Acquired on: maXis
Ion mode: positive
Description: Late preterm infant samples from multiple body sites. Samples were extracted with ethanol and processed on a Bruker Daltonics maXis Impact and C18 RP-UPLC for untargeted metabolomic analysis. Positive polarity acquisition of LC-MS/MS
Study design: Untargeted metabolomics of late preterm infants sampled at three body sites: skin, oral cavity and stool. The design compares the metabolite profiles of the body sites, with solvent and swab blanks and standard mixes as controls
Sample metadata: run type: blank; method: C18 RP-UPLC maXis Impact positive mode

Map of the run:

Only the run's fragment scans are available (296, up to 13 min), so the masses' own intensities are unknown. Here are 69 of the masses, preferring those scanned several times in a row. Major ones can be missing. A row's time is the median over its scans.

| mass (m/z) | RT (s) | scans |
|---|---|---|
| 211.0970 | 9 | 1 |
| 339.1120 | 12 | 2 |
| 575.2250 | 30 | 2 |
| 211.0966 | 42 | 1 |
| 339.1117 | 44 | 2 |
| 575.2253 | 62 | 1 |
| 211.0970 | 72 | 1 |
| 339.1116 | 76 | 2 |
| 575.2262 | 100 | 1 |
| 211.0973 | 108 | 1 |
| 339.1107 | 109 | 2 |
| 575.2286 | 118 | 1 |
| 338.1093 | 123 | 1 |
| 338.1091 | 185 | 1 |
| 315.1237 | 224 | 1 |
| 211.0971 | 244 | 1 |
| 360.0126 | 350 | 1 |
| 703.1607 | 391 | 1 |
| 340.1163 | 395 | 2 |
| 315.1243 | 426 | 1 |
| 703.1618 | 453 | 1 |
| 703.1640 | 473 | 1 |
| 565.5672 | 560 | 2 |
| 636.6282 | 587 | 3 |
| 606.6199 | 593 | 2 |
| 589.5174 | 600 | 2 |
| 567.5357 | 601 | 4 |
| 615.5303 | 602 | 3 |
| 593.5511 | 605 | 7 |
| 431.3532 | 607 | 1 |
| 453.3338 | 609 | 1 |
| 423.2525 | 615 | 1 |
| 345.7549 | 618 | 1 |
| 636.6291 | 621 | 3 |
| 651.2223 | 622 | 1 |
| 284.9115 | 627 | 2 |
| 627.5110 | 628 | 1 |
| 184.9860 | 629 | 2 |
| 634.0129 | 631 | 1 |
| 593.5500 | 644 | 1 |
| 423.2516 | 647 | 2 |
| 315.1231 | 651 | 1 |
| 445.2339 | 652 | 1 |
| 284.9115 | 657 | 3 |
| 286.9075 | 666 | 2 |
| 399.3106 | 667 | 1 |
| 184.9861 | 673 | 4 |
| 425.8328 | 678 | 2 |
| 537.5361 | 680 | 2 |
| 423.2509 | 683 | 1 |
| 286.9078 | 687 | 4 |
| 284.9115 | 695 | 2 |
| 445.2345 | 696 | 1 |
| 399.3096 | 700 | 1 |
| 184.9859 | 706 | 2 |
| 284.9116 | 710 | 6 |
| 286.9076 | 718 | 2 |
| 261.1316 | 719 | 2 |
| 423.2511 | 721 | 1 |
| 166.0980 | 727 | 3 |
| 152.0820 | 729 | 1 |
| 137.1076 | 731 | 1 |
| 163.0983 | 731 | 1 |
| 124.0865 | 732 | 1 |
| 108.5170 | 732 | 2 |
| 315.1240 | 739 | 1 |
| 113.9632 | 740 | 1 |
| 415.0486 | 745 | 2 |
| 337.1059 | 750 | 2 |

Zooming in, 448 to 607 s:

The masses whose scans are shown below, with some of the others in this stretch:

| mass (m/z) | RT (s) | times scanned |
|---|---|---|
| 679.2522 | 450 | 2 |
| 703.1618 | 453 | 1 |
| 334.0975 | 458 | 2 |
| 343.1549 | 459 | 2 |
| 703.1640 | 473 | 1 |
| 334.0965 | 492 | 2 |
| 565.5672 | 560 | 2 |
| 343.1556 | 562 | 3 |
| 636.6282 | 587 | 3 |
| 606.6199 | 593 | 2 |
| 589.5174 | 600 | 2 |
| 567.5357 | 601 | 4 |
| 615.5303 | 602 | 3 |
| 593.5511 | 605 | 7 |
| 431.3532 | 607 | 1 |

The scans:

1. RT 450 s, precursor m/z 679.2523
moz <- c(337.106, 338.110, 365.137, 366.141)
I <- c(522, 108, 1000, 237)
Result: Formula candidates: C40H39O10+, score 0.15.

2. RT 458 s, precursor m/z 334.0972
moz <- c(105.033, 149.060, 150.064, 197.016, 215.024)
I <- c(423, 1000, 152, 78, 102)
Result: No confident match or formula.

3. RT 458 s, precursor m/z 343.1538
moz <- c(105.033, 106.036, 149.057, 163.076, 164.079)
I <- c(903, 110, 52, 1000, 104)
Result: [M+H]+ of C20H22O5; best candidate, uncertain: Di(propylene glycol) dibenzoate, CC(COCC(C)OC(=O)c1ccccc1)OC(=O)c1ccccc1. Class: Benzene and substituted derivatives.
Assigned peaks: 105.033 C7H5O+ | 163.076 C10H11O2+
Candidates for C20H22O5 [M+H]+, with the chance of each: Di(propylene glycol) dibenzoate, CC(COCC(C)OC(=O)c1ccccc1)OC(=O)c1ccccc1, p=0.61 | 2-(2-benzoyloxypropoxy)propyl benzoate, CC(COC(=O)c1ccccc1)OCC(C)OC(=O)c1ccccc1, p=0.11 | 3-(3-benzoyloxypropoxy)propyl benzoate, O=C(OCCCOCCCOC(=O)c1ccccc1)c1ccccc1, p=0.10 | 2-(1-benzoyloxypropan-2-yloxy)propyl benzoate, CC(COC(=O)c1ccccc1)OC(C)COC(=O)c1ccccc1, p=0.09 | none of these, p=0.09

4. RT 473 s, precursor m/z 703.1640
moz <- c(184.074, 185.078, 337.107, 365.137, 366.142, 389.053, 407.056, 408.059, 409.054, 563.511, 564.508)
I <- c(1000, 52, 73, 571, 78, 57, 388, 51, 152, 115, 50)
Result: Formula candidates: C28H35N2O17S+, score 0.09.

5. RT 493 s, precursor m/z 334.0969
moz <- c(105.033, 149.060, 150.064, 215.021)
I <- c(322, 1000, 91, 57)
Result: Not annotated.

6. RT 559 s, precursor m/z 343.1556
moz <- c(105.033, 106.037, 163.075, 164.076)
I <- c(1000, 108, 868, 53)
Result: [M+H]+ of C20H22O5; best candidate, uncertain: Di(propylene glycol) dibenzoate, CC(COCC(C)OC(=O)c1ccccc1)OC(=O)c1ccccc1.
Assigned peaks: 105.033 C7H5O+ | 163.075 C10H11O2+
Candidates for C20H22O5 [M+H]+, with the chance of each: Di(propylene glycol) dibenzoate, CC(COCC(C)OC(=O)c1ccccc1)OC(=O)c1ccccc1, p=0.61 | 2-(2-benzoyloxypropoxy)propyl benzoate, CC(COC(=O)c1ccccc1)OCC(C)OC(=O)c1ccccc1, p=0.11 | 3-(3-benzoyloxypropoxy)propyl benzoate, O=C(OCCCOCCCOC(=O)c1ccccc1)c1ccccc1, p=0.10 | 2-(1-benzoyloxypropan-2-yloxy)propyl benzoate, CC(COC(=O)c1ccccc1)OC(C)COC(=O)c1ccccc1, p=0.09 | none of these, p=0.09

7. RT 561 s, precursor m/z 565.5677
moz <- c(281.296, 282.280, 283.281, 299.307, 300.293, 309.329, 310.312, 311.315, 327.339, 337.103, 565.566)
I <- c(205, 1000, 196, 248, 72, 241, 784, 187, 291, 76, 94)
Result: [M+H]+ of C36H72N2O2; probably N-[2-(hexadecanoylamino)ethyl]octadecanamide, CCCCCCCCCCCCCCCCCC(=O)NCCNC(=O)CCCCCCCCCCCCCCC or a near isomer. Class: Fatty Acyls.
Assigned peaks: 281.296 C18H37N2+ | 282.280 C18H36NO+ | 299.307 C18H39N2O+ | 300.293 C18H38NO2+ | 309.329 C20H41N2+ | 310.312 C20H40NO+ | 327.339 C20H43N2O+ | 565.566 C36H73N2O2+ (precursor)

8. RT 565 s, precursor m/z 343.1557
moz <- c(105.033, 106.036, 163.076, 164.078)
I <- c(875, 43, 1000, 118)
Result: [M+H]+ of C20H22O5; best candidate, uncertain: Di(propylene glycol) dibenzoate, CC(COCC(C)OC(=O)c1ccccc1)OC(=O)c1ccccc1. Class: Benzene and substituted derivatives.
Assigned peaks: 105.033 C7H5O+ | 163.076 C10H11O2+
Candidates for C20H22O5 [M+H]+, with the chance of each: Di(propylene glycol) dibenzoate, CC(COCC(C)OC(=O)c1ccccc1)OC(=O)c1ccccc1, p=0.61 | 2-(2-benzoyloxypropoxy)propyl benzoate, CC(COC(=O)c1ccccc1)OCC(C)OC(=O)c1ccccc1, p=0.11 | 3-(3-benzoyloxypropoxy)propyl benzoate, O=C(OCCCOCCCOC(=O)c1ccccc1)c1ccccc1, p=0.10 | 2-(1-benzoyloxypropan-2-yloxy)propyl benzoate, CC(COC(=O)c1ccccc1)OC(C)COC(=O)c1ccccc1, p=0.09 | none of these, p=0.09

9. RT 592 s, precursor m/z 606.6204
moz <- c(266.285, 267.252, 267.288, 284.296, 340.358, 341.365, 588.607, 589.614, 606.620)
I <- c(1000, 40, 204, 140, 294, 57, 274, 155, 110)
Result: Likely formula C40H79NO2 ([M+H]+, ion C40H80NO2+).
Assigned peaks: 266.285 C18H36N+ | 284.296 C18H38NO+ | 340.358 C22H46NO+ | 588.607 C40H78NO+ (loss of H2O) | 606.620 C40H80NO2+ (precursor)

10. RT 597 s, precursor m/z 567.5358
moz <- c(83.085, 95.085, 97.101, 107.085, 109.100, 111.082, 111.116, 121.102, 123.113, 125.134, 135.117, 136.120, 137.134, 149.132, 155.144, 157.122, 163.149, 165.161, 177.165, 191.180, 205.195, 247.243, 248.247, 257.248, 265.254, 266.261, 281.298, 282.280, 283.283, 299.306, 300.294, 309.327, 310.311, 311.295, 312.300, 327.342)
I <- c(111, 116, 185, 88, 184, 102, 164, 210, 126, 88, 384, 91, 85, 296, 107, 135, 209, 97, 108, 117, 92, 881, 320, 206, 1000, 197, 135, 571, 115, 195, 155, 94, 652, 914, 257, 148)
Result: Composition C36H71O4+; not identified further.
Assigned peaks: 83.085 C6H11+ | 95.085 C7H11+ | 97.101 C7H13+ | 107.085 C8H11+ | 109.100 C8H13+ | 111.082 C7H11O+ | 111.116 C8H15+ | 121.102 C9H13+ | 125.134 C9H17+ | 135.117 C10H15+ | 137.134 C10H17+ | 149.132 C11H17+ | 155.144 C10H19O+ | 157.122 C9H17O2+ | 163.149 C12H19+ | 177.165 C13H21+ | 191.180 C14H23+ | 205.195 C15H25+ | 247.243 C18H31+ | 257.248 C16H33O2+ | 265.254 C18H33O+ | 311.295 C20H39O2+

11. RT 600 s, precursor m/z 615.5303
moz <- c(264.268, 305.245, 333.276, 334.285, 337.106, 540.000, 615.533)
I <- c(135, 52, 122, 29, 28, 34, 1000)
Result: Composition C38H72NaO4+; not identified further. Class: Fatty Acyls. Another ion of the same compound would help confirm this.

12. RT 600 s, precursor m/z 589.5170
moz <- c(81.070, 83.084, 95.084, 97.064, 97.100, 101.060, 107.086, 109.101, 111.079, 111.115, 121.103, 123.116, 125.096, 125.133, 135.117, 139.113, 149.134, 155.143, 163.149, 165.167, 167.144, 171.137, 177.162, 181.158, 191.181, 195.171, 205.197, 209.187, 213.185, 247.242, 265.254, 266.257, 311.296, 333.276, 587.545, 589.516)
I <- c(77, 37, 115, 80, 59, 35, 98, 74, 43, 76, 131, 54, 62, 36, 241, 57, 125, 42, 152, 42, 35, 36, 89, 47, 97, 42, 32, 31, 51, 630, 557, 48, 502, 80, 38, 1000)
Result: Likely formula C36H70O4 ([M+Na]+, ion C36H70NaO4+).
Assigned peaks: 83.084 C6H11+ | 97.100 C7H13+ | 101.060 C5H9O2+ | 107.086 C8H11+ | 121.103 C9H13+ | 125.096 C8H13O+ | 125.133 C9H17+ | 135.117 C10H15+ | 139.113 C9H15O+ | 149.134 C11H17+ | 155.143 C10H19O+ | 163.149 C12H19+ | 167.144 C11H19O+ | 171.137 C10H19O2+ | 191.181 C14H23+ | 195.171 C11H24NaO+ | 205.197 C15H25+ | 209.187 C12H26NaO+ | 213.185 C13H25O2+ | 265.254 C18H33O+ | 311.296 C20H39O2+ | 333.276 C20H38NaO2+ | 589.516 C36H70NaO4+ (precursor)

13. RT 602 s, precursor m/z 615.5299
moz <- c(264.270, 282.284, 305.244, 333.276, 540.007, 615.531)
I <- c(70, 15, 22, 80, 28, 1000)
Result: Composition C38H72NaO4+; not identified further. Another ion of the same compound would help confirm this.

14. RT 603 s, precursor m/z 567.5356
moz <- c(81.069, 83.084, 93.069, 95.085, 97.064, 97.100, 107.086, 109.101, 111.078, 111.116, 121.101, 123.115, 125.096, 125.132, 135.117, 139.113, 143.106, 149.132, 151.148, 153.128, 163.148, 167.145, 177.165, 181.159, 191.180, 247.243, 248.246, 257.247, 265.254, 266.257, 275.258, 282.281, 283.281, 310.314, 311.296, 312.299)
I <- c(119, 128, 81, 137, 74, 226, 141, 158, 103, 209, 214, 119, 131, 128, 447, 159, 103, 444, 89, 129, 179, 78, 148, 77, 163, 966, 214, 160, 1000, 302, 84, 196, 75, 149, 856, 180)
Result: Comes out with scan 12, and the two masses fit one molecule, C36H70O4, as [M+Na]+ there and [M+H]+ here. That would make the ion C36H71O4+.
Assigned peaks: 93.069 C7H9+ | 95.085 C7H11+ | 97.064 C6H9O+ | 97.100 C7H13+ | 107.086 C8H11+ | 109.101 C8H13+ | 111.116 C8H15+ | 121.101 C9H13+ | 123.115 C9H15+ | 125.096 C8H13O+ | 125.132 C9H17+ | 135.117 C10H15+ | 139.113 C9H15O+ | 149.132 C11H17+ | 151.148 C11H19+ | 153.128 C10H17O+ | 163.148 C12H19+ | 167.145 C11H19O+ | 177.165 C13H21+ | 181.159 C12H21O+ | 191.180 C14H23+ | 247.243 C18H31+ | 257.247 C16H33O2+ | 265.254 C18H33O+ | 311.296 C20H39O2+

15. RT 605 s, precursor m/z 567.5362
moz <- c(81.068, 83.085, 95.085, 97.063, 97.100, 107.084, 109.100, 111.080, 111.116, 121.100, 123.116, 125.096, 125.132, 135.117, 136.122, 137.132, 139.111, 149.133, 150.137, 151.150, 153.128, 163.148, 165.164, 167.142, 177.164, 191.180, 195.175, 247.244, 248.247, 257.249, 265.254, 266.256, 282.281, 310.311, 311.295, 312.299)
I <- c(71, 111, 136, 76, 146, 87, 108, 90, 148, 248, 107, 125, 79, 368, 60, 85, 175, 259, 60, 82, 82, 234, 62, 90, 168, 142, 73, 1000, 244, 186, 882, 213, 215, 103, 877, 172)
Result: Elutes with scan 12, and together they fit one molecule, C36H70O4, as [M+Na]+ there and [M+H]+ here. That would make the ion C36H71O4+.
Assigned peaks: 83.085 C6H11+ | 95.085 C7H11+ | 97.063 C6H9O+ | 97.100 C7H13+ | 107.084 C8H11+ | 109.100 C8H13+ | 111.080 C7H11O+ | 111.116 C8H15+ | 121.100 C9H13+ | 123.116 C9H15+ | 125.096 C8H13O+ | 125.132 C9H17+ | 135.117 C10H15+ | 137.132 C10H17+ | 139.111 C9H15O+ | 149.133 C11H17+ | 151.150 C11H19+ | 153.128 C10H17O+ | 163.148 C12H19+ | 165.164 C12H21+ | 167.142 C11H19O+ | 177.164 C13H21+ | 191.180 C14H23+ | 195.175 C13H23O+ | 247.244 C18H31+ | 257.249 C16H33O2+ | 265.254 C18H33O+ | 311.295 C20H39O2+

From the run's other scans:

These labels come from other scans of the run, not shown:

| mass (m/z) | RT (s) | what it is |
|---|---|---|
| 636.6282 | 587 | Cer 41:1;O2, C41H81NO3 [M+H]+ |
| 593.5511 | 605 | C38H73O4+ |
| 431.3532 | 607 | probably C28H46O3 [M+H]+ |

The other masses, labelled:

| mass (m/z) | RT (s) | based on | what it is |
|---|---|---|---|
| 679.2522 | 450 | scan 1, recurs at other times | unknown (perhaps background, or a peak's tail) |
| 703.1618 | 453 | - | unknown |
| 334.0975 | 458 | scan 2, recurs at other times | unknown (perhaps background, or a peak's tail) |
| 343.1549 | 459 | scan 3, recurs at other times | tentatively Di(propylene glycol) dibenzoate, C20H22O5 [M+H]+, usually a lab contaminant (perhaps background, or a peak's tail) |
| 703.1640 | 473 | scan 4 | unknown |
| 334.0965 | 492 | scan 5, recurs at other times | unknown (perhaps background, or a peak's tail) |
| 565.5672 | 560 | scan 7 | likely N-[2-(hexadecanoylamino)ethyl]octadecanamide or an isomer, C36H72N2O2 [M+H]+, usually a lab contaminant |
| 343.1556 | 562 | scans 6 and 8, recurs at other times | tentatively Di(propylene glycol) dibenzoate, C20H22O5 [M+H]+, usually a lab contaminant (perhaps background, or a peak's tail) |
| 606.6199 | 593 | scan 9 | probably C40H79NO2 [M+H]+ |
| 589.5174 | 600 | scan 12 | probably C36H70O4 [M+Na]+ |
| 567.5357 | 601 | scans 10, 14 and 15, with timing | probably [M+H]+ of the molecule that gives 589.5174 (C36H70O4) |
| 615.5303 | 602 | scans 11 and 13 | probably C38H72NaO4+ |

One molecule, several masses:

- At 600 s, 2 masses probably come from one molecule, C36H70O4: 589.5174 [M+Na]+ and 567.5357 [M+H]+.